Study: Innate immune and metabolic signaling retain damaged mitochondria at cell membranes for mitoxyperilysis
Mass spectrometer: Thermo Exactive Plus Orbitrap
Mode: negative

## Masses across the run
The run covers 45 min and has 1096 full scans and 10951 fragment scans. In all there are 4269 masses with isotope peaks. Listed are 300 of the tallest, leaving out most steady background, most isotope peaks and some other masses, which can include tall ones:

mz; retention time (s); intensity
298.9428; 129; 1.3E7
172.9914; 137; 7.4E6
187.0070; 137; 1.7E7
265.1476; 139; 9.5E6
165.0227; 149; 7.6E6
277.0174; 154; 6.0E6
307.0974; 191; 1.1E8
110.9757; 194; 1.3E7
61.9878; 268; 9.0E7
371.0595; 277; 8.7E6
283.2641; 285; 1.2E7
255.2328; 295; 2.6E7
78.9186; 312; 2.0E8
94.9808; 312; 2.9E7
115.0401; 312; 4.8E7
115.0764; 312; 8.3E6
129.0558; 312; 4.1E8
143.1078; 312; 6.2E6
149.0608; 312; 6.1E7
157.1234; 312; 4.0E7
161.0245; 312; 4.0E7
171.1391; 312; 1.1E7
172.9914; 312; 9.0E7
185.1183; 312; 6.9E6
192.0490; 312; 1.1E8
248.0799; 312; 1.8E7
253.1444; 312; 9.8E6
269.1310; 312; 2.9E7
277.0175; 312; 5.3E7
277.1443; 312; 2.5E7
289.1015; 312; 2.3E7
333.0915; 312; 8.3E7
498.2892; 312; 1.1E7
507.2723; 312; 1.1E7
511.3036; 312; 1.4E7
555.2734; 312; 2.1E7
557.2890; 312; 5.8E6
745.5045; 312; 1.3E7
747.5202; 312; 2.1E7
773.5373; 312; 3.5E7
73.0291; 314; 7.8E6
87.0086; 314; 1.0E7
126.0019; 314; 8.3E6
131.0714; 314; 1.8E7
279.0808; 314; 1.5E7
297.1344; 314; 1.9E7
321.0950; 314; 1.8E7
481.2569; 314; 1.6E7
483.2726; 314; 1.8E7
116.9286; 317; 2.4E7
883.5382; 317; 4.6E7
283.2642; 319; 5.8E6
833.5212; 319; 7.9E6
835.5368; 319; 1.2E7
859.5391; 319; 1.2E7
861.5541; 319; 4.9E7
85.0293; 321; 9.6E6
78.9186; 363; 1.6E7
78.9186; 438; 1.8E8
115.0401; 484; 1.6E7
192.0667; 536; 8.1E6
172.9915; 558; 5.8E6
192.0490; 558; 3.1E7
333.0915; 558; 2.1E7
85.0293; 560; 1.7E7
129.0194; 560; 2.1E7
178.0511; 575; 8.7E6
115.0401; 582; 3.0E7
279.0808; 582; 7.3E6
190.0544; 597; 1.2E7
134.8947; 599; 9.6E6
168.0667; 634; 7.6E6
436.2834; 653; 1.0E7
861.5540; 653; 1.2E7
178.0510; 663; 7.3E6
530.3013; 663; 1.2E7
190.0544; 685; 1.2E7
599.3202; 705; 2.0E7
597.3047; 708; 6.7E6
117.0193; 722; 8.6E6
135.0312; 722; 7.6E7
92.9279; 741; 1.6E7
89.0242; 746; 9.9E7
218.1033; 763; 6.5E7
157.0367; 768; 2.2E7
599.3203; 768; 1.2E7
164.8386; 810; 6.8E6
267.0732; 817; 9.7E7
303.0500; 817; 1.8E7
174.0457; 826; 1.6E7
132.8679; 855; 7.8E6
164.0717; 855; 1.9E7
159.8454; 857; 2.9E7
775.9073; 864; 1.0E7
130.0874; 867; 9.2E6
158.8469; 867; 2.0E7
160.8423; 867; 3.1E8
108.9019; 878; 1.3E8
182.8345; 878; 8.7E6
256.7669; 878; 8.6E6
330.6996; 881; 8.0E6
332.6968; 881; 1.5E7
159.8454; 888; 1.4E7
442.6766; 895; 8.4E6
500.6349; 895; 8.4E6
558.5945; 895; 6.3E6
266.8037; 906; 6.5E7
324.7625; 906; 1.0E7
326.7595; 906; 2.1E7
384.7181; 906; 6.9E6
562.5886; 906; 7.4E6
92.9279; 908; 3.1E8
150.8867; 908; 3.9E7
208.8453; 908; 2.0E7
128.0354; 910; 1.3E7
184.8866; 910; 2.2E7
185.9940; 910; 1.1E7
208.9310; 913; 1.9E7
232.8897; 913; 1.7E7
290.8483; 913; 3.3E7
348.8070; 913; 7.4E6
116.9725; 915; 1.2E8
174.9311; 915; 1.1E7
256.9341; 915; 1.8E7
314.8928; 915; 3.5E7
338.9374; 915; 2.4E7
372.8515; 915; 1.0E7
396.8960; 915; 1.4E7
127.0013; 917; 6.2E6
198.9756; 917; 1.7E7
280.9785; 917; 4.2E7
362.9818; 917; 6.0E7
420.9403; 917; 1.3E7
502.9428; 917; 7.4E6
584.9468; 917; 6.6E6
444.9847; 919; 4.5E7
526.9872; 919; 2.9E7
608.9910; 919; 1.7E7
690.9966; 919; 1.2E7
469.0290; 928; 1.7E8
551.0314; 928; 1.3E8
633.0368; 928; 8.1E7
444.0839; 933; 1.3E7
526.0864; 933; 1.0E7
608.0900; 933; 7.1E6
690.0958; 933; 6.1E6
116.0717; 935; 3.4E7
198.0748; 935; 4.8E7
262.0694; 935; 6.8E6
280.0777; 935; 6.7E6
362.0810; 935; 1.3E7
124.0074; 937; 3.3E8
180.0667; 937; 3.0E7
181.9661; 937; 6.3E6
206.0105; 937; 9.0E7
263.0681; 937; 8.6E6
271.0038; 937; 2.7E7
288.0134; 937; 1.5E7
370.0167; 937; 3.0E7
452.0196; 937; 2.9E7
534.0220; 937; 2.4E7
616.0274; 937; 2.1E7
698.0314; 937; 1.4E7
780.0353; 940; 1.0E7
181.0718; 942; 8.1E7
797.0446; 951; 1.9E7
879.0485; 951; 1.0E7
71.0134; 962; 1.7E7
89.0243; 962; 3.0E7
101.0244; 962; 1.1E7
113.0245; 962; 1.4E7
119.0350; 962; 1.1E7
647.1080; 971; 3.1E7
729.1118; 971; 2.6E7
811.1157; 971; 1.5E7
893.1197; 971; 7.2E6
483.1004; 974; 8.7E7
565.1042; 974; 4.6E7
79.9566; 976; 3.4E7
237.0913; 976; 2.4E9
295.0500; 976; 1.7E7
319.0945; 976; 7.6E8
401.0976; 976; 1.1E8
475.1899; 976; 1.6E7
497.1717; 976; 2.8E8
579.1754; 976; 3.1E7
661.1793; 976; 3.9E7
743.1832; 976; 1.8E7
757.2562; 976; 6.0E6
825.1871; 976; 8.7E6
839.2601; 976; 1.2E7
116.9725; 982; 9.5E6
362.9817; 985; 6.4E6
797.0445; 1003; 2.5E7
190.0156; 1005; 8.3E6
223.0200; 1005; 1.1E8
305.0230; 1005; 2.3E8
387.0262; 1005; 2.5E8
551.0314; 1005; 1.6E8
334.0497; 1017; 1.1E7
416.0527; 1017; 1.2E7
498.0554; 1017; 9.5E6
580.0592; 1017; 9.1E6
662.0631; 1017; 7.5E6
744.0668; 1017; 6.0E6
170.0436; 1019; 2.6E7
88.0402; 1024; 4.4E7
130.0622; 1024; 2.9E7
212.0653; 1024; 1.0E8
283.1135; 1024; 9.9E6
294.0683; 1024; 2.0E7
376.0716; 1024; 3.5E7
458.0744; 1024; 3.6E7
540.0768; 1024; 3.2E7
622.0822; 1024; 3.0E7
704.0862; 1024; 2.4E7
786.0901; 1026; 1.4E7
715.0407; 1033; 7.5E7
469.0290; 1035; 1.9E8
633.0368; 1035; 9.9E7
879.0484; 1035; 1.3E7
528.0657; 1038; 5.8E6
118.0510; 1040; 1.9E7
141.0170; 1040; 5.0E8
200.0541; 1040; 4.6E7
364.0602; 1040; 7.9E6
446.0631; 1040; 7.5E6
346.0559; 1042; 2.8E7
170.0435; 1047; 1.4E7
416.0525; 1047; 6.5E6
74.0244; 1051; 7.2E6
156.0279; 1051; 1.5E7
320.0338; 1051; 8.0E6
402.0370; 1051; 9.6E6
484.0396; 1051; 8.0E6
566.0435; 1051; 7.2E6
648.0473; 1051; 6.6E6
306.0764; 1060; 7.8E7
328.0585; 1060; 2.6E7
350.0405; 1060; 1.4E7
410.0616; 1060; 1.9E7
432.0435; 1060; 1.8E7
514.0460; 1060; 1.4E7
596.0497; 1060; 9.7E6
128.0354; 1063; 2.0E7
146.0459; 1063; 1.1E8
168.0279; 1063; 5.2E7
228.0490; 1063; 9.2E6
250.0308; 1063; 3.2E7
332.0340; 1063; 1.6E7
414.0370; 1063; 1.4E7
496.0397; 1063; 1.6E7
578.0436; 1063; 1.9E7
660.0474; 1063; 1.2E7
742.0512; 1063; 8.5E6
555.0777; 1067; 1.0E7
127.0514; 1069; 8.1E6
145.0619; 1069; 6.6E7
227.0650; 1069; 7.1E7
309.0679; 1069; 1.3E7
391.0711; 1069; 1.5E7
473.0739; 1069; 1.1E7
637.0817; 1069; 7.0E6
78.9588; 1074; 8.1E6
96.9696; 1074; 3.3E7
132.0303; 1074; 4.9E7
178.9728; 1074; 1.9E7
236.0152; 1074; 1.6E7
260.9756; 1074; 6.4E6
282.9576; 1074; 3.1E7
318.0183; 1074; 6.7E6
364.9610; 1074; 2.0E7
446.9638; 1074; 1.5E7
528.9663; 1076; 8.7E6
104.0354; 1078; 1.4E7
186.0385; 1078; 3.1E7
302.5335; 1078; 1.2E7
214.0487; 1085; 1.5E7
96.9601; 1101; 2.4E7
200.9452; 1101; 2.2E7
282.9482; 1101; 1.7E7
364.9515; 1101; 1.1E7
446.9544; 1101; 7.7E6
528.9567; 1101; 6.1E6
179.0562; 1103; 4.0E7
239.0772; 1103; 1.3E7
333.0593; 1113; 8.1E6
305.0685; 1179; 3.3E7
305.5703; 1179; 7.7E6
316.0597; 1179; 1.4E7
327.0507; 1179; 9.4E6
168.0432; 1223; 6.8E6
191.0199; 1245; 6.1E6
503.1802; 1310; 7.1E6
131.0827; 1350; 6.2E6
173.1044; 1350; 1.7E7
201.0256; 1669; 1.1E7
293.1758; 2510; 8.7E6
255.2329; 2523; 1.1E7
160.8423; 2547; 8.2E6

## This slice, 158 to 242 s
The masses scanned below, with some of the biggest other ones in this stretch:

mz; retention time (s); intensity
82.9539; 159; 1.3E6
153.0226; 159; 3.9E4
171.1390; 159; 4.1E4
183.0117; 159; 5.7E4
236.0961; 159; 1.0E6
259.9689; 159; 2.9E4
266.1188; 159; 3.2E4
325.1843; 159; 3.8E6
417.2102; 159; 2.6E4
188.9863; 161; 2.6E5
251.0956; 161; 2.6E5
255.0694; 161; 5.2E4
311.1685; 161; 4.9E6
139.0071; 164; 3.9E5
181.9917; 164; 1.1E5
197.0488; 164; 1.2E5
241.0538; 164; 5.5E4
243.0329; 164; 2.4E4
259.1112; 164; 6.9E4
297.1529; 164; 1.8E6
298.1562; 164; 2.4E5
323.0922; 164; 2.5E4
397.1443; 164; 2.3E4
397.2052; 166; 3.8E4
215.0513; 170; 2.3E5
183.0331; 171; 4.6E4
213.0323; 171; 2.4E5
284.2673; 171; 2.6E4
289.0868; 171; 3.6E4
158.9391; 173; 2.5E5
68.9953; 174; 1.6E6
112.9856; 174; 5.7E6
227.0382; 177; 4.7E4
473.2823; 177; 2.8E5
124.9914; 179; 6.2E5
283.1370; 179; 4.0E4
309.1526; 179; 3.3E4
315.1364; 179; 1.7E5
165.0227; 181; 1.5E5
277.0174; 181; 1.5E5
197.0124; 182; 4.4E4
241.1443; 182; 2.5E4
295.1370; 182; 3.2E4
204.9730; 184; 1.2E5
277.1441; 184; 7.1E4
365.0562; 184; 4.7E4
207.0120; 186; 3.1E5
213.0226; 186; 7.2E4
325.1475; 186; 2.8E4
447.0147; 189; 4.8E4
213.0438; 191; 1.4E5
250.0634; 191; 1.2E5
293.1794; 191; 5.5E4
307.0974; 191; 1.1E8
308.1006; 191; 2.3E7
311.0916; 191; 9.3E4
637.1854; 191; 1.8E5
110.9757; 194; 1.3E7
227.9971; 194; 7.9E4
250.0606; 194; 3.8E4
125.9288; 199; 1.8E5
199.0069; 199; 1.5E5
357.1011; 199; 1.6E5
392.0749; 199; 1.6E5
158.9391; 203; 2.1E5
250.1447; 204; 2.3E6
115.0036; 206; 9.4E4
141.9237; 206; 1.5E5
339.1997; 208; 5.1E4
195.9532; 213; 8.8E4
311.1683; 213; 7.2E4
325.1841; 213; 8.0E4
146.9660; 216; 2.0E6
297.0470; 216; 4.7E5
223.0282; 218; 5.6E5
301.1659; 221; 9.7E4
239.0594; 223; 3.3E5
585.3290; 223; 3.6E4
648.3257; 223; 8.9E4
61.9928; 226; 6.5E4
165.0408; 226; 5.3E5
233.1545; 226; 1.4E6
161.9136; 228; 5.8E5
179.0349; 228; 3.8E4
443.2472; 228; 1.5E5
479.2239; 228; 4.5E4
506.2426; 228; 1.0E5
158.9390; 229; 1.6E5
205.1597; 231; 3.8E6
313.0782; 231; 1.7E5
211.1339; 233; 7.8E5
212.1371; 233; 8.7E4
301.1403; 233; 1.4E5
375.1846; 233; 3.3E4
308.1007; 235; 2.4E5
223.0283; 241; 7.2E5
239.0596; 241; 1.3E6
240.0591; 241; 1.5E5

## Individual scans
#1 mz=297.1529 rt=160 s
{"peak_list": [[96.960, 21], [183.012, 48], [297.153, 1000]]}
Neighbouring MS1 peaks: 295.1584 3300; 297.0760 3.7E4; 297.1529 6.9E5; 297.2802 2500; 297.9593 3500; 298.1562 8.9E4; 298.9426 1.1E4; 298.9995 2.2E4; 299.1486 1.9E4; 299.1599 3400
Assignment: Ion C16H25O3S-, likely [M-H]- of C16H26O3S; structure open. Class: Benzene and substituted derivatives. A better scan would help confirm this.
Fragment ions:
  297.153: C16H25O3S- precursor
  183.012: C8H7O3S-
Ranked candidates for C16H26O3S [M-H]-:
  0.17 4-decan-3-ylbenzenesulfonic acid, CCCCCCCC(CC)c1ccc(S(=O)(=O)O)cc1
  0.06 4-decan-2-ylbenzenesulfonic acid, CCCCCCCCC(C)c1ccc(S(=O)(=O)O)cc1
  0.04 4-decylbenzenesulfonic acid, CCCCCCCCCCc1ccc(S(=O)(=O)O)cc1
  0.04 4-decan-5-ylbenzenesulfonic acid, CCCCCC(CCCC)c1ccc(S(=O)(=O)O)cc1
  0.03 C10-LAS, CCCCCCC(CCC)c1ccc(S(=O)(=O)O)cc1
  0.66 other

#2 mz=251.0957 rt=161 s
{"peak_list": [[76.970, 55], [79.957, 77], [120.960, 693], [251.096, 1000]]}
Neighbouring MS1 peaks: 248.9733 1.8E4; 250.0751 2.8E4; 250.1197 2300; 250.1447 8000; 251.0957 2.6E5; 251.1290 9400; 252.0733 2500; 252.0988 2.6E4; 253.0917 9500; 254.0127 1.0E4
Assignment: Tentatively 2-octoxy-2-oxoethanesulfonic acid, CCCCCCCCOC(=O)CS(=O)(=O)O or a related isomer (C10H20O5S, [M-H]-). Class: Organic sulfonic acids and derivatives.
Fragment ions:
  251.096: C10H19O5S- precursor
  120.960: C2HO4S-
  76.970: CHO2S-
Ranked candidates for C10H20O5S [M-H]-:
  0.32 2-octoxy-2-oxoethanesulfonic acid, CCCCCCCCOC(=O)CS(=O)(=O)O
  0.06 2-(6-methylheptoxy)-2-oxoethanesulfonic acid, CC(C)CCCCCOC(=O)CS(=O)(=O)O
  0.05 CCCCC(CC)COC(=O)CS(=O)(=O)O (in silico)
  0.57 other

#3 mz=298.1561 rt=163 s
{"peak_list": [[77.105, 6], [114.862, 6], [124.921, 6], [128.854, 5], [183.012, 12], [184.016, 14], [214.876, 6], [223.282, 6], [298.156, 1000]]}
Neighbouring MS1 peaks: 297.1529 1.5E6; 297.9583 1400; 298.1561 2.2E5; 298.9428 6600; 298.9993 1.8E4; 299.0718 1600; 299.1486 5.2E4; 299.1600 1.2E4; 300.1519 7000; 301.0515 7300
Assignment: Composition C16H25O3S-; not identified further. What was isolated is the M+1 isotope of that ion.

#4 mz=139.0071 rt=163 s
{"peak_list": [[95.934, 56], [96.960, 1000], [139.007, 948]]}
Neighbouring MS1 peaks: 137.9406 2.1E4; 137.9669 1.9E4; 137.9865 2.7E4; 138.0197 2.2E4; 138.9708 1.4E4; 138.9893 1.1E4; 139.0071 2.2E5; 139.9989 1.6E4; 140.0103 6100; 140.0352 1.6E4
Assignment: Ion C3H7O4S-, likely [M-H]- of C3H8O4S; structure open. Class: Organic sulfuric acids and derivatives.
Fragment ions:
  139.007: C3H7O4S- precursor
  96.960: HO4S- (C3H6 lost)
Ranked candidates for C3H8O4S [M-H]-:
  0.26 propan-2-yl hydrogen sulfate, CC(C)OS(=O)(=O)O
  0.19 propyl hydrogen sulfate, CCCOS(=O)(=O)O
  0.55 other

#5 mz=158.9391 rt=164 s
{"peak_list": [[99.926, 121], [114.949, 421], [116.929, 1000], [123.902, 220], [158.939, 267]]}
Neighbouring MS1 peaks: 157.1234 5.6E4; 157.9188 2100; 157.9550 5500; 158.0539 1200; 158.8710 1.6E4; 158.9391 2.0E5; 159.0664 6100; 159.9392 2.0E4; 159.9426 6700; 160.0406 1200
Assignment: Reads as inorganic or metal-containing ion.

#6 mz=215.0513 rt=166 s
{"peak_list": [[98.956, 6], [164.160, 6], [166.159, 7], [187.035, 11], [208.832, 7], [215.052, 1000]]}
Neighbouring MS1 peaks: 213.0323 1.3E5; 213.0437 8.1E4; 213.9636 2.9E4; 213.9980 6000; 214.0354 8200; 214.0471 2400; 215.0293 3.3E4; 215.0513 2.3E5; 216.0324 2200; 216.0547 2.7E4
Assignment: Reads as inorganic or metal-containing ion. A better scan would help confirm this.

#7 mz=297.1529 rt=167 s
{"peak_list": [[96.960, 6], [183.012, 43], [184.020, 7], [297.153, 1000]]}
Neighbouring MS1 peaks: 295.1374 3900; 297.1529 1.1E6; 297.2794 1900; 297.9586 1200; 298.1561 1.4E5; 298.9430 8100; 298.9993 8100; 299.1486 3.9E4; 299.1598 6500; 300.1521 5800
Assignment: Ion C16H25O3S-, likely [M-H]- of C16H26O3S; structure open. Class: Benzene and substituted derivatives.
Fragment ions:
  297.153: C16H25O3S- precursor
  184.020: C8H8O3S-•
  183.012: C8H7O3S-
Ranked candidates for C16H26O3S [M-H]-:
  0.19 4-decan-3-ylbenzenesulfonic acid, CCCCCCCC(CC)c1ccc(S(=O)(=O)O)cc1
  0.07 4-decan-2-ylbenzenesulfonic acid, CCCCCCCCC(C)c1ccc(S(=O)(=O)O)cc1
  0.05 4-decylbenzenesulfonic acid, CCCCCCCCCCc1ccc(S(=O)(=O)O)cc1
  0.04 4-decan-5-ylbenzenesulfonic acid, CCCCCC(CCCC)c1ccc(S(=O)(=O)O)cc1
  0.04 C10-LAS, CCCCCCC(CCC)c1ccc(S(=O)(=O)O)cc1
  0.61 other

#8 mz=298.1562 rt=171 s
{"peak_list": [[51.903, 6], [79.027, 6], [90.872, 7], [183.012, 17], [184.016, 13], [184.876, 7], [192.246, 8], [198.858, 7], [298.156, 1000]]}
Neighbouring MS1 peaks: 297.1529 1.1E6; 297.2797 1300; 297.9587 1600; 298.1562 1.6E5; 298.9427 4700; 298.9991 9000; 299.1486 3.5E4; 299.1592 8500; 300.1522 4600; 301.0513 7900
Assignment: Composition C16H25O3S-; not identified further. What was isolated is the M+1 isotope of that ion.

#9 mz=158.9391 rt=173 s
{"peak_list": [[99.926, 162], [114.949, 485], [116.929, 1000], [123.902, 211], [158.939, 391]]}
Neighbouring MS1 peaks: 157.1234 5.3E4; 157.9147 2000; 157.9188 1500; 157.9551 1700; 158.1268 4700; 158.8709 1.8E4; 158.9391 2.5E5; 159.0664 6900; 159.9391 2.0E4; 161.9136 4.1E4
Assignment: Reads as inorganic or metal-containing ion.

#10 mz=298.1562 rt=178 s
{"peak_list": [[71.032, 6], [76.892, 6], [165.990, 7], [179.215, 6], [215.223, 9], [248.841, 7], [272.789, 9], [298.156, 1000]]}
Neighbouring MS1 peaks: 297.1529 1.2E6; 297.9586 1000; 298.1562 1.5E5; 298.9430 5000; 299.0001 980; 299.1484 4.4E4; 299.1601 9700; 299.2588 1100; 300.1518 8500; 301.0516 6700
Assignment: Composition C16H25O3S-; not identified further. What was isolated is the M+1 isotope of that ion.

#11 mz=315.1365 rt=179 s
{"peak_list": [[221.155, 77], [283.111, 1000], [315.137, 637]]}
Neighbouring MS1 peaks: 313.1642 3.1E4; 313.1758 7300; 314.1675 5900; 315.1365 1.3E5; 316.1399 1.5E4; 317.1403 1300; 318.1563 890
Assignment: Best formula C15H25O5P as [M-H]-; not identified further.
Fragment ions:
  315.137: C15H24O5P- precursor
  283.111: C14H20O4P- (CH4O lost)
  221.155: C14H21O2- (CH3O3P lost)

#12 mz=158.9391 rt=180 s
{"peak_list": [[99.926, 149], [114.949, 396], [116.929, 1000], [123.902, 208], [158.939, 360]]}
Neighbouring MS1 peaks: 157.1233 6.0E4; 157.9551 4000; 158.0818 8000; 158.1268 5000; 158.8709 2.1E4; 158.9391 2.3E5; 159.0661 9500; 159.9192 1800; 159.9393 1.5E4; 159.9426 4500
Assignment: Reads as inorganic or metal-containing ion.

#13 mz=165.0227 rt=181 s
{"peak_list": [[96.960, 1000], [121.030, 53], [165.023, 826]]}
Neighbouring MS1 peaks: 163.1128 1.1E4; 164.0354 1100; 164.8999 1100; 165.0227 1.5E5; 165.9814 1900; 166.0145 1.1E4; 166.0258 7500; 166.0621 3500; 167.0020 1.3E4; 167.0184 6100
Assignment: Composition C5H9O4S-; not identified further. Class: Organic sulfuric acids and derivatives.
Fragment ions:
  165.023: C5H9O4S- precursor
  96.960: HO4S- (C5H8 lost)
Ranked candidates for C5H10O4S [M-H]-:
  0.17 [(3-methylbut-2-en-1-yl)oxy]sulfonic acid, CC(C)=CCOS(=O)(=O)O
  0.83 other

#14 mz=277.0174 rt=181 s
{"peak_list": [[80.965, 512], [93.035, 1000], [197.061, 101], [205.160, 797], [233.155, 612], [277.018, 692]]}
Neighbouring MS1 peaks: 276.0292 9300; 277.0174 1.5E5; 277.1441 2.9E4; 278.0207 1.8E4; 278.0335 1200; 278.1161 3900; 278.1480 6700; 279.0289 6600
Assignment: Ion C13H9O5S-, likely [M-H]- of C13H10O5S; structure open. A better scan would help confirm this.
Fragment ions:
  277.018: C13H9O5S- precursor
  197.061: C13H9O2- (SO3 lost)
  93.035: C6H5O-
  80.965: HO3S-
Ranked candidates for C13H10O5S [M-H]-:
  0.21 2-phenoxycarbonylbenzenesulfonic acid, O=C(Oc1ccccc1)c1ccccc1S(=O)(=O)O
  0.16 2-(2-hydroxybenzoyl)benzenesulfonic acid, O=C(c1ccccc1O)c1ccccc1S(=O)(=O)O
  0.03 O=C(c1ccc(O)cc1)c1ccccc1S(=O)(=O)O (in silico)
  0.60 other

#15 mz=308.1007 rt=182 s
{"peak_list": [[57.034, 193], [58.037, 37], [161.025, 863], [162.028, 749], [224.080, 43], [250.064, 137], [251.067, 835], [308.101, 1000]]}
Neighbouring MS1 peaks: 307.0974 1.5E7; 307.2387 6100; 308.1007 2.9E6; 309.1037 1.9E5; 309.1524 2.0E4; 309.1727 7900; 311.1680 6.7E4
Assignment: Composition C19H15O4-; not identified further. What was isolated is the M+1 isotope of that ion.

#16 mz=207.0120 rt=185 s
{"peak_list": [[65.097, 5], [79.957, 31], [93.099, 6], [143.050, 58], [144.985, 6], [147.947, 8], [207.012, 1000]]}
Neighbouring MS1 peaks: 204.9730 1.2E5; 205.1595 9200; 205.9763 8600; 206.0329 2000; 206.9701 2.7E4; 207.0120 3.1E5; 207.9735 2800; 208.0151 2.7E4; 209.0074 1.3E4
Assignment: Ion C10H7O3S-, likely [M-H]- of C10H8O3S; structure open.
Fragment ions:
  207.012: C10H7O3S- precursor
  143.050: C10H7O- (O2S lost)
Ranked candidates for C10H8O3S [M-H]-:
  0.21 1-naphthalenesulfonate, O=S(=O)(O)c1cccc2ccccc12
  0.19 2-Naphthalenesulfonic acid, O=S(=O)(O)c1ccc2ccccc2c1
  0.60 other

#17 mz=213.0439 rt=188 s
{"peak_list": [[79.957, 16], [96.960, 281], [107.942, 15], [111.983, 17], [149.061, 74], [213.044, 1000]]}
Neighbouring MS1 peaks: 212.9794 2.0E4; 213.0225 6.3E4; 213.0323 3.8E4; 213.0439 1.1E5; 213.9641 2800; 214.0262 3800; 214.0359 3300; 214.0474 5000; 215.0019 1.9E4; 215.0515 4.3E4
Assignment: Tentative composition C6H13O6S-. Class: Organic sulfuric acids and derivatives. The spectrum may be mixed.
Fragment ions:
  213.044: C6H13O6S- precursor
  96.960: HO4S-

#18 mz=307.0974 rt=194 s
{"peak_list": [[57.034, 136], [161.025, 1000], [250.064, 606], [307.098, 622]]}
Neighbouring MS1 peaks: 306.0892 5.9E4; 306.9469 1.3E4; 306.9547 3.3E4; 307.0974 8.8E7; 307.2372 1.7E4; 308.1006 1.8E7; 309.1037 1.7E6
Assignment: Ion C19H15O4-, likely [M-H]- of C19H16O4; structure open. Class: Coumarins and derivatives.
Fragment ions:
  307.098: C19H15O4- precursor
  250.064: C16H10O3-•
  161.025: C9H5O3-
  57.034: C3H5O-

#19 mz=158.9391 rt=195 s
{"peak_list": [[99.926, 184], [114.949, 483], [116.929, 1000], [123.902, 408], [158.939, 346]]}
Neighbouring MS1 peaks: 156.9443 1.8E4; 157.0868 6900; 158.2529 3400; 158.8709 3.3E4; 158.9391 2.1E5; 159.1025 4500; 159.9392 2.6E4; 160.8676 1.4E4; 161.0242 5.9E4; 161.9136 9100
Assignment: Reads as inorganic or metal-containing ion.

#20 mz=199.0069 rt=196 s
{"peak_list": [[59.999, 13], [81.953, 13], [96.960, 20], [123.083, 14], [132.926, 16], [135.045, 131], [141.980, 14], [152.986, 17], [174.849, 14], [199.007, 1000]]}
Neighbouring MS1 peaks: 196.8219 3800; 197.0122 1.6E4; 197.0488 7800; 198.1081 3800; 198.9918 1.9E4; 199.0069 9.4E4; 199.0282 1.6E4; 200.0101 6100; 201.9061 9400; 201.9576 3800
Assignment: Reads as inorganic or metal-containing ion.

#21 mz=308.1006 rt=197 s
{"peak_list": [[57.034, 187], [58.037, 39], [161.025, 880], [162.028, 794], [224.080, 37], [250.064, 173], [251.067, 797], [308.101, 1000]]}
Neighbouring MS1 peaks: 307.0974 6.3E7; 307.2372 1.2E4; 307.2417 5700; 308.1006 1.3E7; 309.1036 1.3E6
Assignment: Composition C19H15O4-; not identified further. What was isolated is the M+1 isotope of that ion.

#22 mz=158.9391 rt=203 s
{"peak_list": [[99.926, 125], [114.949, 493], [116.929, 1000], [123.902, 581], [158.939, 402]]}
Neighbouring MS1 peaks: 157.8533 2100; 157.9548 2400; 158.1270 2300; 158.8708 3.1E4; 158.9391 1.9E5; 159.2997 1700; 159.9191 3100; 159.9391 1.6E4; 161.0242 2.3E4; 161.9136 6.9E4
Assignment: Reads as inorganic or metal-containing ion.

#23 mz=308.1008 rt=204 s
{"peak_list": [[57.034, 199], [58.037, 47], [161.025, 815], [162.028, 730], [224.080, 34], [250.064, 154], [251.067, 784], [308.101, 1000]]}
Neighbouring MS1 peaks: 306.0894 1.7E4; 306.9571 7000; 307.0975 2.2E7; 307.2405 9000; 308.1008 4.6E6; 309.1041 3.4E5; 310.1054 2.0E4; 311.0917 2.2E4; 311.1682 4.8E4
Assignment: Composition C19H15O4-; not identified further. What was isolated is the M+1 isotope of that ion.

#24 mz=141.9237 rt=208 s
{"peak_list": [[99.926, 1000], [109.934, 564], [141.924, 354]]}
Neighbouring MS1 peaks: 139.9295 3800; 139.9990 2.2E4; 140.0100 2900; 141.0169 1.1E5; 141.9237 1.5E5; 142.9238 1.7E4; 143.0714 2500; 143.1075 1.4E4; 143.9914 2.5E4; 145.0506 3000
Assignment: Reads as inorganic or metal-containing ion.

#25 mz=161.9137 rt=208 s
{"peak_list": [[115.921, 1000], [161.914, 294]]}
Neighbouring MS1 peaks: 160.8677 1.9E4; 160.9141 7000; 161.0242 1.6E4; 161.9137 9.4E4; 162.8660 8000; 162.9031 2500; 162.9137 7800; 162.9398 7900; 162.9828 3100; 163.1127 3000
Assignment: Reads as inorganic or metal-containing ion.

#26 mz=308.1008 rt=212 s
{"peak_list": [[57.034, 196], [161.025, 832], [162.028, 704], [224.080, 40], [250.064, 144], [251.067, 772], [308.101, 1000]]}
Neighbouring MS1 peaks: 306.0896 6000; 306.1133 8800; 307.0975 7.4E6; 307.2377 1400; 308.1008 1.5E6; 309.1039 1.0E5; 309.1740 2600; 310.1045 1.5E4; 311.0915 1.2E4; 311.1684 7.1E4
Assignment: Composition C19H15O4-; not identified further. What was isolated is the M+1 isotope of that ion.

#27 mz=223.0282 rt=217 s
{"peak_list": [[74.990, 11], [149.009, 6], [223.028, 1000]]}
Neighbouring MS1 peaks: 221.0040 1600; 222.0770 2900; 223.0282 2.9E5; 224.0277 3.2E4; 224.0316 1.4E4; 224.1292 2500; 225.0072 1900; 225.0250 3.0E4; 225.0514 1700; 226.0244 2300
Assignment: Tentative composition C7H11O6S-.
Fragment ions:
  223.028: C7H11O6S- precursor
  149.009: C4H5O6- (C3H6S lost)
  74.990: C2H3OS-

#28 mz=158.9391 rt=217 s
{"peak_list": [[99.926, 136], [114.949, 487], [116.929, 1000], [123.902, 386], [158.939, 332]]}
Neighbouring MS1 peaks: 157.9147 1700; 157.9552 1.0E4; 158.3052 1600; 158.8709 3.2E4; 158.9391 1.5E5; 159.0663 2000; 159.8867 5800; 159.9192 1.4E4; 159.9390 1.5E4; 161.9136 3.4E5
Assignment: Reads as inorganic or metal-containing ion.

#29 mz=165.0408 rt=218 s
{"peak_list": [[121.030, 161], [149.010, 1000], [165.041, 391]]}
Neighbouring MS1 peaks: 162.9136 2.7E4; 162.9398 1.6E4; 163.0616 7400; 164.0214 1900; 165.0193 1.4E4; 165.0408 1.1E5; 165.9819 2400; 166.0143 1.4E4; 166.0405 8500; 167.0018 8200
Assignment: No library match. Candidate ion formulas, none certain: C6H13OS2-, score 0.09.

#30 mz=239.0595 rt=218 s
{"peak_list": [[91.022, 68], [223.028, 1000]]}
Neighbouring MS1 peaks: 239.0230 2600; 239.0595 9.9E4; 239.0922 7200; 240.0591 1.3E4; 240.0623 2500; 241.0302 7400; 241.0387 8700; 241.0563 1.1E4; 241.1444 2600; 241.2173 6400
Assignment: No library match. Candidate ion formulas, none certain: C8H15O6S-, score 0.87; C11H12ClN2O2-, score 0.13. If right, neutral C8H16O6S, [M-H]-. If C8H15O6S-: fragments: 223.028 C7H11O6S-, 91.022 C3H7OS-.

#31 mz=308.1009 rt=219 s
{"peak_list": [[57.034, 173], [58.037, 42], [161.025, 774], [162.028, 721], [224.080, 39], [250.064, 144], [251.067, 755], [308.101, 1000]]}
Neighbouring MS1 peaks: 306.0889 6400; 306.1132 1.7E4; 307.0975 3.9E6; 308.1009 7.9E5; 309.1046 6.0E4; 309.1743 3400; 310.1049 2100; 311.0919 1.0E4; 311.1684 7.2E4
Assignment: Composition C19H15O4-; not identified further. What was isolated is the M+1 isotope of that ion.

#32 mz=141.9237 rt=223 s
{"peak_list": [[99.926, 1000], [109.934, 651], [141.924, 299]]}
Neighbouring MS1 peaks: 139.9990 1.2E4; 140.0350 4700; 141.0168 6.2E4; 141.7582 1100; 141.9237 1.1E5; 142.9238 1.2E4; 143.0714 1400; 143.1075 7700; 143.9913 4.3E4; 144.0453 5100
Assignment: Reads as inorganic or metal-containing ion.

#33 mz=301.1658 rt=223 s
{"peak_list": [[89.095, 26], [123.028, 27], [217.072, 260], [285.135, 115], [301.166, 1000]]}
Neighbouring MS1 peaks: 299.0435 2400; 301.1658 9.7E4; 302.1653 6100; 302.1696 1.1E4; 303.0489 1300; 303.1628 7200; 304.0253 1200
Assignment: Composition C15H25O6-; not identified further.
Fragment ions:
  301.166: C15H25O6- precursor
  285.135: C14H21O6- (CH4 lost)
  217.072: C9H13O6- (C6H12 lost)

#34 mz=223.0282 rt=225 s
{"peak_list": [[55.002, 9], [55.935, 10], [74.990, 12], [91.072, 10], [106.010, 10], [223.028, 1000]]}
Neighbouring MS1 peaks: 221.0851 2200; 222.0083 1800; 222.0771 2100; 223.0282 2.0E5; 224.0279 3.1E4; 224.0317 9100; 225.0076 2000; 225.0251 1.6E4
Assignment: Tentative composition C7H11O6S-. A better scan would help confirm this.

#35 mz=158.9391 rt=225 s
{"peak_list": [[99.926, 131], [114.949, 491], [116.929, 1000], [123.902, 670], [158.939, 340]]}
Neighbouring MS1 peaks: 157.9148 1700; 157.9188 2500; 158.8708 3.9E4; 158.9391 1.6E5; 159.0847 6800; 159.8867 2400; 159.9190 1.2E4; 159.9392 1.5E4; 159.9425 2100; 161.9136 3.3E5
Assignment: Reads as inorganic or metal-containing ion.

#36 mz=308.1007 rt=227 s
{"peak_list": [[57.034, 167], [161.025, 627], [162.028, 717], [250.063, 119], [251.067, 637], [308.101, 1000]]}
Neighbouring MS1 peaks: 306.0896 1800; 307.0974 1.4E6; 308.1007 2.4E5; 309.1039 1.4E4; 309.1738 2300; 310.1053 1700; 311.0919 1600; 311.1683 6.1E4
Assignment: Composition C19H15O4-; not identified further. What was isolated is the M+1 isotope of that ion.

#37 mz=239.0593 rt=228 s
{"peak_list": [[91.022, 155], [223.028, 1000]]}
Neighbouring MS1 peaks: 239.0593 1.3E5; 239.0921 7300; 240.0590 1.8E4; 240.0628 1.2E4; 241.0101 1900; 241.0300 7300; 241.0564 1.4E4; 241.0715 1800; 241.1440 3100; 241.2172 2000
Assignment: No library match. Candidate ion formulas, none certain: C8H15O6S-, score 0.87; C11H12ClN2O2-, score 0.09. If right, neutral C8H16O6S, [M-H]-. If C8H15O6S-: peaks explained: 223.028 C7H11O6S-, 91.022 C3H7OS-.

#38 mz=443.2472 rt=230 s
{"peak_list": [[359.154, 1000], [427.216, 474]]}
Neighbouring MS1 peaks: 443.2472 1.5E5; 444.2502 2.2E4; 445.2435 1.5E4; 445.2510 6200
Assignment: Ion C23H39O6S-; neutral C23H40O6S, RDBE 4; structure open.
Fragment ions:
  427.216: C22H35O6S- (CH4 lost)
  359.154: C17H27O6S- (C6H12 lost)

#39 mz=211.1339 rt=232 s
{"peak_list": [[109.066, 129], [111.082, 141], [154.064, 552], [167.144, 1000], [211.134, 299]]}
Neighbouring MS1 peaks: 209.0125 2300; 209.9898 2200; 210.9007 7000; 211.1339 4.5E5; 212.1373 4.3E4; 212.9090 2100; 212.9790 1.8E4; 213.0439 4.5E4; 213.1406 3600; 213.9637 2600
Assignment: Ion C12H19O3-, likely [M-H]- of C12H20O3; structure open.
Fragment ions:
  211.134: C12H19O3- precursor
  167.144: C11H19O- (CO2 lost)
  154.064: C8H10O3-•
  111.082: C7H11O-
  109.066: C7H9O-
Ranked candidates for C12H20O3 [M-H]-:
  0.06 2-tert-butyl-5,5-dimethyl-4-oxohex-2-enoic acid, CC(C)(C)C(=O)C=C(C(=O)O)C(C)(C)C
  0.06 3,3-bis(2-methylpropyl)oxolane-2,5-dione, CC(C)CC1(CC(C)C)CC(=O)OC1=O
  0.06 3,5-ditert-butyl-5-hydroxyfuran-2-one, CC(C)(C)C1=CC(O)(C(C)(C)C)OC1=O
  0.03 3,4-ditert-butyloxolane-2,5-dione, CC(C)(C)C1C(=O)OC(=O)C1C(C)(C)C
  0.79 other

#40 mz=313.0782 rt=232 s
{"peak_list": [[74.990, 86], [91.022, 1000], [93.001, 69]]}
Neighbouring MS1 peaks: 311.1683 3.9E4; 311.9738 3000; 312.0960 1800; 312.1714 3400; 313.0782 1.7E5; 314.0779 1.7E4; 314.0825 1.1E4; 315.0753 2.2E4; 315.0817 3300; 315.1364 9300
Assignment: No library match. Candidate ion formulas, none certain: C11H21O6S2-, score 0.82. If right, neutral C11H22O6S2, [M-H]-. If C11H21O6S2-: assigned product ions: 93.001 C2H5O2S-, 91.022 C3H7OS-, 74.990 C2H3OS-.

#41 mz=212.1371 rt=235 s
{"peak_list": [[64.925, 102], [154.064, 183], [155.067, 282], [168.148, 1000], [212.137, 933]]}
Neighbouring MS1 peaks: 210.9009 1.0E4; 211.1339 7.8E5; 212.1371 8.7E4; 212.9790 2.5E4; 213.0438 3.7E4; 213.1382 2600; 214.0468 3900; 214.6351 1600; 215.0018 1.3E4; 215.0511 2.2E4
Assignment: Tentative composition C12H19O3-. What was isolated is the M+1 isotope of that ion.

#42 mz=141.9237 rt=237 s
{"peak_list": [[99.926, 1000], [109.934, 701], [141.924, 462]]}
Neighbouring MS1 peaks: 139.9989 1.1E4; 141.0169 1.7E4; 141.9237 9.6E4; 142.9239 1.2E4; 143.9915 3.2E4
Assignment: Reads as inorganic or metal-containing ion.

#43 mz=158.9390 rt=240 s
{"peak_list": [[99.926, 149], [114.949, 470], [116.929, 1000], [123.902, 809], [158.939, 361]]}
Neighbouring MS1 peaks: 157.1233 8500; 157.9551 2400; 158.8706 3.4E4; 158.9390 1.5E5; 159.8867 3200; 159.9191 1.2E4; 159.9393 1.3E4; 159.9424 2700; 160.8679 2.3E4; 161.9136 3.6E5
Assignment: Reads as inorganic or metal-containing ion.

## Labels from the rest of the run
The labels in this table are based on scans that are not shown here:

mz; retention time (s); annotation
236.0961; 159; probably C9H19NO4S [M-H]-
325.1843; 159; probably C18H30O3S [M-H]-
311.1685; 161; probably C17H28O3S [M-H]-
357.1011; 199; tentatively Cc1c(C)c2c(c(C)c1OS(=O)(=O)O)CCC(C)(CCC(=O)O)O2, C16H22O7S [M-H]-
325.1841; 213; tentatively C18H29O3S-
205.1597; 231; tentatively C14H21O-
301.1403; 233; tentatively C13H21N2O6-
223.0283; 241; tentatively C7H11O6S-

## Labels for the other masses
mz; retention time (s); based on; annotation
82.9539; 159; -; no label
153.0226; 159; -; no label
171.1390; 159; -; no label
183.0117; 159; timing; probably an in-source fragment of the molecule that gives 297.1529 (C16H26O3S)
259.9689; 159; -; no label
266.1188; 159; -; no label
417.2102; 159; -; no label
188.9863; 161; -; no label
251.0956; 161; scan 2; tentatively 2-octoxy-2-oxoethanesulfonic acid or an isomer, C10H20O5S [M-H]-, usually a lab contaminant
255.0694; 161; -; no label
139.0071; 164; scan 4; probably C3H8O4S [M-H]-
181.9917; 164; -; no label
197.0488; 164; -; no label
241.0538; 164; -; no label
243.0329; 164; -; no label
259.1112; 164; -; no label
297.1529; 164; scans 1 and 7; probably C16H26O3S [M-H]-
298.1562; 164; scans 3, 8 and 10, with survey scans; probably an isotope peak of 297.1529
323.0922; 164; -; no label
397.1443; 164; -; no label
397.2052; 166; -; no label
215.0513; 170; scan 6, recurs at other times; probably an inorganic or metal-containing ion (perhaps background, or a peak's tail)
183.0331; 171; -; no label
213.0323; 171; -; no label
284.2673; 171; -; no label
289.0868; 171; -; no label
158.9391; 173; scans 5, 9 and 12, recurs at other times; probably an inorganic or metal-containing ion (perhaps background, or a peak's tail)
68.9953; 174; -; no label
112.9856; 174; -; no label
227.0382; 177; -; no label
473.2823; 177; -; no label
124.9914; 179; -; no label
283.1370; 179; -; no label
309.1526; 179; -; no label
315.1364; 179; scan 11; probably C15H25O5P [M-H]-
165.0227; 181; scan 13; C5H9O4S-
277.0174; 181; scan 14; probably C13H10O5S [M-H]-
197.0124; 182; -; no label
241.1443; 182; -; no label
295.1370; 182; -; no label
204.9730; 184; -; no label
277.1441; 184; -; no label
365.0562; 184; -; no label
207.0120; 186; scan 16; probably C10H8O3S [M-H]-
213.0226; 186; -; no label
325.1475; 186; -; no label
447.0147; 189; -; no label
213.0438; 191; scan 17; tentatively C6H13O6S- (the spectrum may be mixed)
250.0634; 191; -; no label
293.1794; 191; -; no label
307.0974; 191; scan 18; probably C19H16O4 [M-H]-
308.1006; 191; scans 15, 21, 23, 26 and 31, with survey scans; probably an isotope peak of 307.0974
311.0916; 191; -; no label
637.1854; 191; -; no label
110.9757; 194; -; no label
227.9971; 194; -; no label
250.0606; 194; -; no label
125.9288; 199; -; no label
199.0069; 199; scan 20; probably an inorganic or metal-containing ion
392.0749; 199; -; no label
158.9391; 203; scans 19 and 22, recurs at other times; probably an inorganic or metal-containing ion (perhaps background, or a peak's tail)
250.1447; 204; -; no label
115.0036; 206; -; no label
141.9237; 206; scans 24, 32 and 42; probably an inorganic or metal-containing ion
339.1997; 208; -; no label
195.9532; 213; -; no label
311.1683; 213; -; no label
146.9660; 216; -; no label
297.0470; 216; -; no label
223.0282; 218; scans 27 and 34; tentatively C7H11O6S-
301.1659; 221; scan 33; C15H25O6-
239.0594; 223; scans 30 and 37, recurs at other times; no label (perhaps background, or a peak's tail)
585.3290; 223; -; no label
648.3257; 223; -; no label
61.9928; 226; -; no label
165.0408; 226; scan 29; no label
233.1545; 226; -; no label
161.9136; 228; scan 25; probably an inorganic or metal-containing ion
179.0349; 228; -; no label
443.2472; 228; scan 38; C23H39O6S-, which with 479.2239 and 506.2426 fits [M-H]- of C23H40O6S
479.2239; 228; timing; probably [M+Cl]- of the molecule that gives 443.2472 (C23H40O6S)
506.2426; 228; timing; probably [M+NO3]- of the molecule that gives 443.2472 (C23H40O6S)
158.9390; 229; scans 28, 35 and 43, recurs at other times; probably an inorganic or metal-containing ion (perhaps background, or a peak's tail)
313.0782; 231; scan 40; no label
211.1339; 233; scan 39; probably C12H20O3 [M-H]-
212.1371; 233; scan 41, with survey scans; probably an isotope peak of 211.1339
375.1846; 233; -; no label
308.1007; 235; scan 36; perhaps an isotope peak of C19H15O4-
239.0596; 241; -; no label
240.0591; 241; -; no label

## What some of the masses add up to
- At 164 s, 2 masses probably come from one molecule, C16H26O3S: 297.1529 [M-H]- and 183.0117 fragment.
- At 228 s, 3 masses probably come from one molecule, C23H40O6S: 443.2472 [M-H]-, 479.2239 [M+Cl]- and 506.2426 [M+NO3]-.